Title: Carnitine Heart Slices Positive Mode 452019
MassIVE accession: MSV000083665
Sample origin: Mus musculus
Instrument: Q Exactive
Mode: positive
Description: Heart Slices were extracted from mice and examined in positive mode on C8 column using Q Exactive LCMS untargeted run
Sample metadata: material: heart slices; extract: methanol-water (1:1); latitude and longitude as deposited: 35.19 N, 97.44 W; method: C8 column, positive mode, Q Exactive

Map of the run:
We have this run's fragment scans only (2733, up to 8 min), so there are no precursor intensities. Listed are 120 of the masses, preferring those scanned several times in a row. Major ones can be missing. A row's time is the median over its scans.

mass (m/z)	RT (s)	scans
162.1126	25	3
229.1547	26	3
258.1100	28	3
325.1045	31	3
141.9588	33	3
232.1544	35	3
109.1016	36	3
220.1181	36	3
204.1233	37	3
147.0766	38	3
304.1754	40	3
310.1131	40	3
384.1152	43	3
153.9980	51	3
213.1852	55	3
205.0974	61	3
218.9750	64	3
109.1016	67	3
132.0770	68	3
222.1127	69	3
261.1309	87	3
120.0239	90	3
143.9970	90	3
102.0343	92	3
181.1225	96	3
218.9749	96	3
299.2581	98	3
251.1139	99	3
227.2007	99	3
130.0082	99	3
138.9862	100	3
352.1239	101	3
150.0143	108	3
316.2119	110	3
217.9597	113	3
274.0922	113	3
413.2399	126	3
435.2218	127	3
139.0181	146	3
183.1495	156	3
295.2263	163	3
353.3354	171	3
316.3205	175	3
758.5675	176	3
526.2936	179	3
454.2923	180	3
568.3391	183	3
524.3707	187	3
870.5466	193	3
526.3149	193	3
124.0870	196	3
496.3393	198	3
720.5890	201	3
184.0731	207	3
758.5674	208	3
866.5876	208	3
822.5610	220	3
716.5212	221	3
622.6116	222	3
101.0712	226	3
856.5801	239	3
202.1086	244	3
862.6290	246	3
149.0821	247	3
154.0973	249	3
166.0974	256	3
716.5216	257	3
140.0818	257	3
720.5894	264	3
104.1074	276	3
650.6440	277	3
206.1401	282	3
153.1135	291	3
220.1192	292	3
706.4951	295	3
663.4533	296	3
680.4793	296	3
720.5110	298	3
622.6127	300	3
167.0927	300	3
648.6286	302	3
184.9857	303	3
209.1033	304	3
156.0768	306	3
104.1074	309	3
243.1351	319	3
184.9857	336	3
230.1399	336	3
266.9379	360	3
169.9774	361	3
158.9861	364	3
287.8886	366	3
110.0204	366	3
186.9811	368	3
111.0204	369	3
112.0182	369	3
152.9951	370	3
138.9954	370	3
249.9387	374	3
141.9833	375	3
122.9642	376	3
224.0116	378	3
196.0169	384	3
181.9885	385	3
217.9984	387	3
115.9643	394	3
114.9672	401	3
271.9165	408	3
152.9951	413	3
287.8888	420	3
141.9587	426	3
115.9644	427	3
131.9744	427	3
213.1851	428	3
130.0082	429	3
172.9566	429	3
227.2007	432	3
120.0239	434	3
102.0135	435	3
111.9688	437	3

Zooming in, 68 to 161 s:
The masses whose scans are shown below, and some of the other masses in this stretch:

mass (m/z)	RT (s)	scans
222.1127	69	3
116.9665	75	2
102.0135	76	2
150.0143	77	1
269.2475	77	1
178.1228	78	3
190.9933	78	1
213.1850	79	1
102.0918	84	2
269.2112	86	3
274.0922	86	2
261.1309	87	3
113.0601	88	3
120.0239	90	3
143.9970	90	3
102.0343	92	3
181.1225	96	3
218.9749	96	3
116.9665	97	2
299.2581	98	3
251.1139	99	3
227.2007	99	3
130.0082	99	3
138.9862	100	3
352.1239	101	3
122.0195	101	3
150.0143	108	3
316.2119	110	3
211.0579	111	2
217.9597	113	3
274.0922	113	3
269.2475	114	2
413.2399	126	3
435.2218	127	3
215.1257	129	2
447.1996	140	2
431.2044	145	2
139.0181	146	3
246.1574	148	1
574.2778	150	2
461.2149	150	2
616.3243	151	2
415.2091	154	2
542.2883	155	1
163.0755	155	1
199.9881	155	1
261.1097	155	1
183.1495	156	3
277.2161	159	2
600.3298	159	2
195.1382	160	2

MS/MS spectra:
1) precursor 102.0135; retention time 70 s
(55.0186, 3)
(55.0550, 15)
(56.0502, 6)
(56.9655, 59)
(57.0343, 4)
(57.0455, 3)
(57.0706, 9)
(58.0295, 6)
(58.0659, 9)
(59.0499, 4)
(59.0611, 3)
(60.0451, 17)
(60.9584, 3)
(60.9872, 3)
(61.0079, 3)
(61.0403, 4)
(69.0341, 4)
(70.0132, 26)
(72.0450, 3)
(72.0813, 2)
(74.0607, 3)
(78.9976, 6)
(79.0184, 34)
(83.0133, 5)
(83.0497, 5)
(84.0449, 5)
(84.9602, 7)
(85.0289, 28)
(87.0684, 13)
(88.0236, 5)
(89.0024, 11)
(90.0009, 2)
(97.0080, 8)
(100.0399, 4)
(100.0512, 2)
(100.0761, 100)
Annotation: Not annotated.

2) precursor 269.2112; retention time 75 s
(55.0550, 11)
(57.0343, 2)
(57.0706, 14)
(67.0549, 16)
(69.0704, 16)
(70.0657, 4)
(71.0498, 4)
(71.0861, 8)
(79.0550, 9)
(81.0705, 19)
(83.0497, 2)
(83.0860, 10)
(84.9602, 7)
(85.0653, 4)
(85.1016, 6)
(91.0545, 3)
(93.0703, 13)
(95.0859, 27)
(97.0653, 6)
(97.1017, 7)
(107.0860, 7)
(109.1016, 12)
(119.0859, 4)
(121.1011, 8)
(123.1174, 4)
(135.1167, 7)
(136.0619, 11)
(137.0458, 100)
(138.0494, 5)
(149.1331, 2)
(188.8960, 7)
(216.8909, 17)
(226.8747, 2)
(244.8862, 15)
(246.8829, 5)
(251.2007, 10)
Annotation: Ion formula C16H29O3+; adduct and structure open. Much of the strong signal is not assigned to this ion.

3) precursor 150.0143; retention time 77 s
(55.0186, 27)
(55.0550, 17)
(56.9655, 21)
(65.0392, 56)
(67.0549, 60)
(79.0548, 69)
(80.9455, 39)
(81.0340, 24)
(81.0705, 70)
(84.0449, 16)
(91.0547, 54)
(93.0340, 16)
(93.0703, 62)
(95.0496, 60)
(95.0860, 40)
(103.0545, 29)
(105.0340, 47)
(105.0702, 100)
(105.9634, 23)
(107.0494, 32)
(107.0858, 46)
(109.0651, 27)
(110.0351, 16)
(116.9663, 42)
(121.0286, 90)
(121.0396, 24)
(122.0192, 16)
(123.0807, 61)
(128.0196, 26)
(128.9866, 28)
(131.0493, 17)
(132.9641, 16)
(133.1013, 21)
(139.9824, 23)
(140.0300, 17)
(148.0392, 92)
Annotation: Neutral losses: CO to 122.0192.

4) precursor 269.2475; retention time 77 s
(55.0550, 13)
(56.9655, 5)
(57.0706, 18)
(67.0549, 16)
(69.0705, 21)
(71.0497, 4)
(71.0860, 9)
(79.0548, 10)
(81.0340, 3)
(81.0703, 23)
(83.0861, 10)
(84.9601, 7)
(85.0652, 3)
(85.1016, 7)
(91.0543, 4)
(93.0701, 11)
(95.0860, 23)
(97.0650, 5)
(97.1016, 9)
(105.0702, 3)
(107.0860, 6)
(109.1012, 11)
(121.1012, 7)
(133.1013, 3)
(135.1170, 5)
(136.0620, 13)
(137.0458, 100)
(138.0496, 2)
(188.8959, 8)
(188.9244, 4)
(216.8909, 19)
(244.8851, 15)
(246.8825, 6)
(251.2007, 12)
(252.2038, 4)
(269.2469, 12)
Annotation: Ion formula C17H33O2+; adduct and structure open. Much of the strong signal is not assigned to this ion.

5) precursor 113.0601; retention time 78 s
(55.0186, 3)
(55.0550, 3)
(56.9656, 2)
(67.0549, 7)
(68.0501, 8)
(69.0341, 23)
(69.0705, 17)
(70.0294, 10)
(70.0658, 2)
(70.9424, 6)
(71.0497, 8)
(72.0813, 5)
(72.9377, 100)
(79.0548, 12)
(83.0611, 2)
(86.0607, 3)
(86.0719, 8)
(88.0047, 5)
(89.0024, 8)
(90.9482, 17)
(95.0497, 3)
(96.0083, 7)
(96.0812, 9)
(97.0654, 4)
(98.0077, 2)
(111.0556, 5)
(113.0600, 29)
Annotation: Neutral losses: CO2 to 69.0705. Ion formula C6H9O2+; adduct and structure open. Possibly formed in the source.

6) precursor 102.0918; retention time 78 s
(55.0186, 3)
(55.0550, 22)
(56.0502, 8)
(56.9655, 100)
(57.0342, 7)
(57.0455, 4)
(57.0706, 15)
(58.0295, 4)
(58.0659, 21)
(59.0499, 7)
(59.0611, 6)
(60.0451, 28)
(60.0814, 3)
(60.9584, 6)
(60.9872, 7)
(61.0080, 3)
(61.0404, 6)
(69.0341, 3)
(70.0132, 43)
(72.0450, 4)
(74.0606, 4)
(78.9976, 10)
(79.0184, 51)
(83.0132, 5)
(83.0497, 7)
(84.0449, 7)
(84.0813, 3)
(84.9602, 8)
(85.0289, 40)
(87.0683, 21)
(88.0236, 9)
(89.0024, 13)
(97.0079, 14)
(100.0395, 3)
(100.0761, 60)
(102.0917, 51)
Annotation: Neutral losses: C3H6 to 60.0451, CH3NO to 57.0706. Tentative composition C5H12NO+. Much of the strong signal is not assigned to this ion.

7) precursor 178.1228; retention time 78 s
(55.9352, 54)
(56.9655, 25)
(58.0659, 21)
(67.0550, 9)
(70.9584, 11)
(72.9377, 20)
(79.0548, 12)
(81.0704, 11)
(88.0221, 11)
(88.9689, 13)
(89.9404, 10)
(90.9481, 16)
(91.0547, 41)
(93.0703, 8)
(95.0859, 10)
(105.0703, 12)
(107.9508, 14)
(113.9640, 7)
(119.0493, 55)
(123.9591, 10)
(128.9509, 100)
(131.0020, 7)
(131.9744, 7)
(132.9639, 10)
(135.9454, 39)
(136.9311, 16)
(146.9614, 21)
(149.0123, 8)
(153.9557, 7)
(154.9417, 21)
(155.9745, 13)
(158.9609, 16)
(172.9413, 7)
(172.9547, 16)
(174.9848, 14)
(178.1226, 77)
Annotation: Neutral losses: C3H9N to 119.0493. Tentative composition C11H16NO+. This scan alone may not settle the call. Much of the strong signal is not assigned to this ion.

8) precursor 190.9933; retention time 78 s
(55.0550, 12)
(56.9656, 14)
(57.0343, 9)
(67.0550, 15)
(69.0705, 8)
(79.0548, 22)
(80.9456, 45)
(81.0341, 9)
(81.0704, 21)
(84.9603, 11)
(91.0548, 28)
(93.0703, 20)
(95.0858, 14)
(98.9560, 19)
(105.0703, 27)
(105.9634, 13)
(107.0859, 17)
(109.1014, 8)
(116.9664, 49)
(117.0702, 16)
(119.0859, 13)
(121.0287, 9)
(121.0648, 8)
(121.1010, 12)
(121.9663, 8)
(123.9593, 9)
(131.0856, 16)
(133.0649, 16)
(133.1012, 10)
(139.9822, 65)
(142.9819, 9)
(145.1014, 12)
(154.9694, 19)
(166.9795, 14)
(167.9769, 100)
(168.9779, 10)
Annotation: Likely inorganic or metal-containing ion. Confidence 0.80.

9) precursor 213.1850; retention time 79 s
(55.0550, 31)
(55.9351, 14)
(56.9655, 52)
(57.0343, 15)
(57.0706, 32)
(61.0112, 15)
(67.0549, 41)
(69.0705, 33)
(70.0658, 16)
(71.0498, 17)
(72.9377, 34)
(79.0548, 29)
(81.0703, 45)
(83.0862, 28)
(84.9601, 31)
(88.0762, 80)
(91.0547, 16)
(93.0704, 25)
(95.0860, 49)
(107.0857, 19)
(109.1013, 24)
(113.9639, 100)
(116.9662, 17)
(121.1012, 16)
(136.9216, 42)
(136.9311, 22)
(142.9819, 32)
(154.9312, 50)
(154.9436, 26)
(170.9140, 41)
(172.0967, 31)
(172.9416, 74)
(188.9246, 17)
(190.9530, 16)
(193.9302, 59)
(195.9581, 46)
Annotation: Small ions: 95.0860 C7H11+, 81.0703 C6H9+, 69.0705 C5H9+, 67.0549 C5H7+, 57.0706 C4H9+.

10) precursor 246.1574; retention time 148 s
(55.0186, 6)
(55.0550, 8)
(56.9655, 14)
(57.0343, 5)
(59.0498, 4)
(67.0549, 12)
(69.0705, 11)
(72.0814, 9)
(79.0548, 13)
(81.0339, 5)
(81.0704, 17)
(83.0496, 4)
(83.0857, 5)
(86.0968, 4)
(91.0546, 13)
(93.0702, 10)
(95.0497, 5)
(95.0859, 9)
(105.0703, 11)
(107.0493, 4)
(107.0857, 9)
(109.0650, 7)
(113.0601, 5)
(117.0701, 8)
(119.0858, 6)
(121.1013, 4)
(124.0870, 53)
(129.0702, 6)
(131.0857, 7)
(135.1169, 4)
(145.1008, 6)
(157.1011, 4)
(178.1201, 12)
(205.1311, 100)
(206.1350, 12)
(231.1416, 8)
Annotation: Tentative composition C12H21N3NaO+. Another ion of the same compound would help confirm this. Confidence 0.87.

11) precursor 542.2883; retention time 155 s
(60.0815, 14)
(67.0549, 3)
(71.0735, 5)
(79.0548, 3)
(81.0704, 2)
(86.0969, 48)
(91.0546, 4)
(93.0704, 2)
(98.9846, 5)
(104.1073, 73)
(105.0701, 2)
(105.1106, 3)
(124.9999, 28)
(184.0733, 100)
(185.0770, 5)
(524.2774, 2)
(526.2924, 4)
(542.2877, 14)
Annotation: Small ions: 104.1073 C5H14NO+, 86.0969 C5H12N+, 60.0815 C3H10N+. Possible markers: 104.1073 (choline). Formula candidates: C27H45NO8P+ 0.71. Top candidate: [M+H]+ of C27H44NO8P.

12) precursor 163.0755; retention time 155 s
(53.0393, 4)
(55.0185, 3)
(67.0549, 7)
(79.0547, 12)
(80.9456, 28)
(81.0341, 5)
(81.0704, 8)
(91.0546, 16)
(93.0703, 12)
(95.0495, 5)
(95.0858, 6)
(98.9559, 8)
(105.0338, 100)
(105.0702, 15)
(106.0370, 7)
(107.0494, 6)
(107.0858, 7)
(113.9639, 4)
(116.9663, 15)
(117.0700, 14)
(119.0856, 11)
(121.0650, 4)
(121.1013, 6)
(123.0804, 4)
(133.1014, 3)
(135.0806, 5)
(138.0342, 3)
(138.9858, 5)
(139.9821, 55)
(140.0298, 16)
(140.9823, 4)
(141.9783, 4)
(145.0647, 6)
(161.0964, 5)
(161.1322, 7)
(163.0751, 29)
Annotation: Neutral losses: CO2 to 119.0856, CH2O2 to 117.0700. C10H11O2+; most likely C10H10O2 as [M+H]+. No structure assigned. Confidence 0.89.
Candidates for C10H10O2 [M+H]+, with the chance of each:
- Allyl benzoate, C=CCOC(=O)c1ccccc1 (25%)
- Benzoylacetone, CC(=O)CC(=O)c1ccccc1 (18%)
- 5-methyl-4,5-dihydroindene-1,3-dione, CC1C=CC2=C(C1)C(=O)CC2=O (6%)
- something else (51%)

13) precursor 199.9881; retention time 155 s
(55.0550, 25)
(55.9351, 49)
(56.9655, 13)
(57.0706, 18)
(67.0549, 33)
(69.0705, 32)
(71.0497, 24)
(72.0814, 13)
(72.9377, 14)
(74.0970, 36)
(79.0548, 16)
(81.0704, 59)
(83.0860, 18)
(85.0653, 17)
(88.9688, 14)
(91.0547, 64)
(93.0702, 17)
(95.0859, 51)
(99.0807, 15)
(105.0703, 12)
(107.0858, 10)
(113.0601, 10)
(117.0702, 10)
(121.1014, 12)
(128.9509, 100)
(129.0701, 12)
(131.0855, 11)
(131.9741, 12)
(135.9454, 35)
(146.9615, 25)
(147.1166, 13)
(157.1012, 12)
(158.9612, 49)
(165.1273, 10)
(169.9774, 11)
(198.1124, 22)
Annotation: Reads as iron adduct ion (FeC5H8N2O3+). Confidence 0.96.

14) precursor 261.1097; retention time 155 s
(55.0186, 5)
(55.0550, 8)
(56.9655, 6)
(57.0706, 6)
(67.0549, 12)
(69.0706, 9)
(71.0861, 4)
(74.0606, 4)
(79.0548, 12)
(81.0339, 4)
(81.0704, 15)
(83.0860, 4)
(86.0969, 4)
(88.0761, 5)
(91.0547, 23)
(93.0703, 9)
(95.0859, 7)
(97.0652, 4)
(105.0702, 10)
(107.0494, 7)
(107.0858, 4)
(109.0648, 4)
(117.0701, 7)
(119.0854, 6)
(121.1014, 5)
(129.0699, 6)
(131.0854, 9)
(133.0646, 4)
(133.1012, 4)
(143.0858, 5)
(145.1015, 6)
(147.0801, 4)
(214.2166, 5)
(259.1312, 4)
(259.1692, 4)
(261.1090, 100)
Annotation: Small ions: 105.0702 C8H9+, 91.0547 C7H7+, 81.0704 C6H9+, 79.0548 C6H7+, 67.0549 C5H7+. Possible markers: 91.0547 (benzyl or tropylium).

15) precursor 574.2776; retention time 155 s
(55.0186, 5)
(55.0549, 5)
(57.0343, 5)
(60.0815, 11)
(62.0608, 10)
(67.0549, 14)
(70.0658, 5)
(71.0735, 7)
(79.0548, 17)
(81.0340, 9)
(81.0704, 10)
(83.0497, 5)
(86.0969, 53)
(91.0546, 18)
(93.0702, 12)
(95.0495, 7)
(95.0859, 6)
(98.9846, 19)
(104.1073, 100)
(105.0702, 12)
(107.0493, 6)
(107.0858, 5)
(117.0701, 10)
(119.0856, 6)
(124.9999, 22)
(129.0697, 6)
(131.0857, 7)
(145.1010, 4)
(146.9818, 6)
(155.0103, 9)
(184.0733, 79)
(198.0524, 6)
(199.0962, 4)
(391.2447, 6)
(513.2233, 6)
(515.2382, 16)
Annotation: Small ions: 104.1073 C5H14NO+, 91.0546 C7H7+, 86.0969 C5H12N+, 79.0548 C6H7+, 67.0549 C5H7+. Possible markers: 104.1073 (choline), 91.0546 (benzyl or tropylium).

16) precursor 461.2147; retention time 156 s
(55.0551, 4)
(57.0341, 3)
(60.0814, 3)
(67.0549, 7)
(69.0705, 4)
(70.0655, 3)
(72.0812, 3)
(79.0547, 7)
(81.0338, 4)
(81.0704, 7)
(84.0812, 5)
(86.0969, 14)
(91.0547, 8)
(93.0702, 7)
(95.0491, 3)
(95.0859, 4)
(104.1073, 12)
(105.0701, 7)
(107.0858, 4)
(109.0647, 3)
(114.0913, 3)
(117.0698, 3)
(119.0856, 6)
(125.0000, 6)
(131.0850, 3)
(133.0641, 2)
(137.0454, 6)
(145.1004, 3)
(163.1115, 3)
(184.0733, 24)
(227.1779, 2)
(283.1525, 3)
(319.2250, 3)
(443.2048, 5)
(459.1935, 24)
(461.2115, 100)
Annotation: Neutral losses: H2O to 443.2048. Small ions: 105.0701 C8H9+, 104.1073 C5H14NO+, 91.0547 C7H7+, 86.0969 C5H12N+, 81.0704 C6H9+. Possible markers: 104.1073 (choline), 91.0547 (benzyl or tropylium).

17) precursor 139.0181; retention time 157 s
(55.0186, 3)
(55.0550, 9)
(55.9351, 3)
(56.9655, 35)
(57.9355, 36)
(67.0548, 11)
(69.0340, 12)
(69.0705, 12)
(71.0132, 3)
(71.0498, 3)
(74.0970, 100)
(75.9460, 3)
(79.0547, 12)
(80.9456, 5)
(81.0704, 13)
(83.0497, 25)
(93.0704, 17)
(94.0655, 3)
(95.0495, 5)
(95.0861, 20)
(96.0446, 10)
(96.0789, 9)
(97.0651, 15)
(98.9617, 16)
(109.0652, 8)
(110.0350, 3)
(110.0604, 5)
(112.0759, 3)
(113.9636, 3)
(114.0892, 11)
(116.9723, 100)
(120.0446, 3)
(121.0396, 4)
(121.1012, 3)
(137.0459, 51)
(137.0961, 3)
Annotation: Likely inorganic or metal-containing ion. This scan alone may not settle the call. Confidence 0.78.

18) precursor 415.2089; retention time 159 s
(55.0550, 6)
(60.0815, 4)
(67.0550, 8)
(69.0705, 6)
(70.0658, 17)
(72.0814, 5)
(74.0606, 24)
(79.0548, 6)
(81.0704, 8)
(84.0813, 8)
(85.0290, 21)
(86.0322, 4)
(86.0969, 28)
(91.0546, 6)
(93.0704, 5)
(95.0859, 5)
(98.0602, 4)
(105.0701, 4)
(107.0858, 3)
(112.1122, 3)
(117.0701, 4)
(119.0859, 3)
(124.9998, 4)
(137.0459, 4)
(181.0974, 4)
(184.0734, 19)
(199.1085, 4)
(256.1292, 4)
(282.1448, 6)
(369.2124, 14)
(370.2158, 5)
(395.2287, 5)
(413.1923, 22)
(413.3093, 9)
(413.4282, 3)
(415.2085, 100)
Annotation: Small ions: 86.0969 C5H12N+, 85.0290 C4H5O2+, 81.0704 C6H9+, 74.0606 C3H8NO+, 70.0658 C4H8N+. Possible markers: 85.0290 (the acylcarnitine marker), 70.0658 (proline immonium).

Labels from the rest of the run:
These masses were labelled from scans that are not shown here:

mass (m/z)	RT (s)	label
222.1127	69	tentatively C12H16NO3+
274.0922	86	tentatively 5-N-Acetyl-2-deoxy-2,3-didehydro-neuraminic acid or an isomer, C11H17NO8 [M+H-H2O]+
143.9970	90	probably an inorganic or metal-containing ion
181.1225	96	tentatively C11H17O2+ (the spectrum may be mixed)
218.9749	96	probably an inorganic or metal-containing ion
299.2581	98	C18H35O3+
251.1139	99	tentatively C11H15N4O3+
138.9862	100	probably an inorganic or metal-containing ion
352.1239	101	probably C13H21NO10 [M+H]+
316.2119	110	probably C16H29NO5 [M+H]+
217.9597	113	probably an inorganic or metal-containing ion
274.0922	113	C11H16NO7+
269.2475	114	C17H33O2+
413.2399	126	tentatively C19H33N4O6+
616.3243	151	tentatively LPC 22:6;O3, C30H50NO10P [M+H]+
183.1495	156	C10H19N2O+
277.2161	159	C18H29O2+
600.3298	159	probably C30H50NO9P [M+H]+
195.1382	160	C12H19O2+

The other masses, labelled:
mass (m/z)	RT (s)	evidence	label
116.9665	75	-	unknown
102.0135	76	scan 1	unknown
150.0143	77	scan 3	unknown
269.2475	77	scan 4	probably C17H33O2+ (the spectrum may be mixed)
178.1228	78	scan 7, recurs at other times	tentatively C11H16NO+ (the spectrum may be mixed) (perhaps background, or a peak's tail)
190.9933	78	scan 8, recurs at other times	probably an inorganic or metal-containing ion (perhaps background, or a peak's tail)
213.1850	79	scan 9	unknown
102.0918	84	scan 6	tentatively C5H12NO+ (the spectrum may be mixed)
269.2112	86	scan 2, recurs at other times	probably C16H29O3+ (the spectrum may be mixed) (perhaps background, or a peak's tail)
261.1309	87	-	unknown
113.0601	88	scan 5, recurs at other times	probably C6H9O2+ (perhaps background, or a peak's tail)
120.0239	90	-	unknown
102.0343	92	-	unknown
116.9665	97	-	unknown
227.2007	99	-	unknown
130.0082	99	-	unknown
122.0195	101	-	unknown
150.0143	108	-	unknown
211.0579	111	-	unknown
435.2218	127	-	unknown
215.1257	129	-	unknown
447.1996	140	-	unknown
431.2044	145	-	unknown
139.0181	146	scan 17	probably an inorganic or metal-containing ion
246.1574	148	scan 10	tentatively C12H21N3NaO+
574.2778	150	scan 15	unknown
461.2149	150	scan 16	unknown
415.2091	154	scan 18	unknown
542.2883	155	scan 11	unknown
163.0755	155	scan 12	probably C10H10O2 [M+H]+
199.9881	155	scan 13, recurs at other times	probably an iron adduct ion (perhaps background, or a peak's tail)
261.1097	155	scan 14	unknown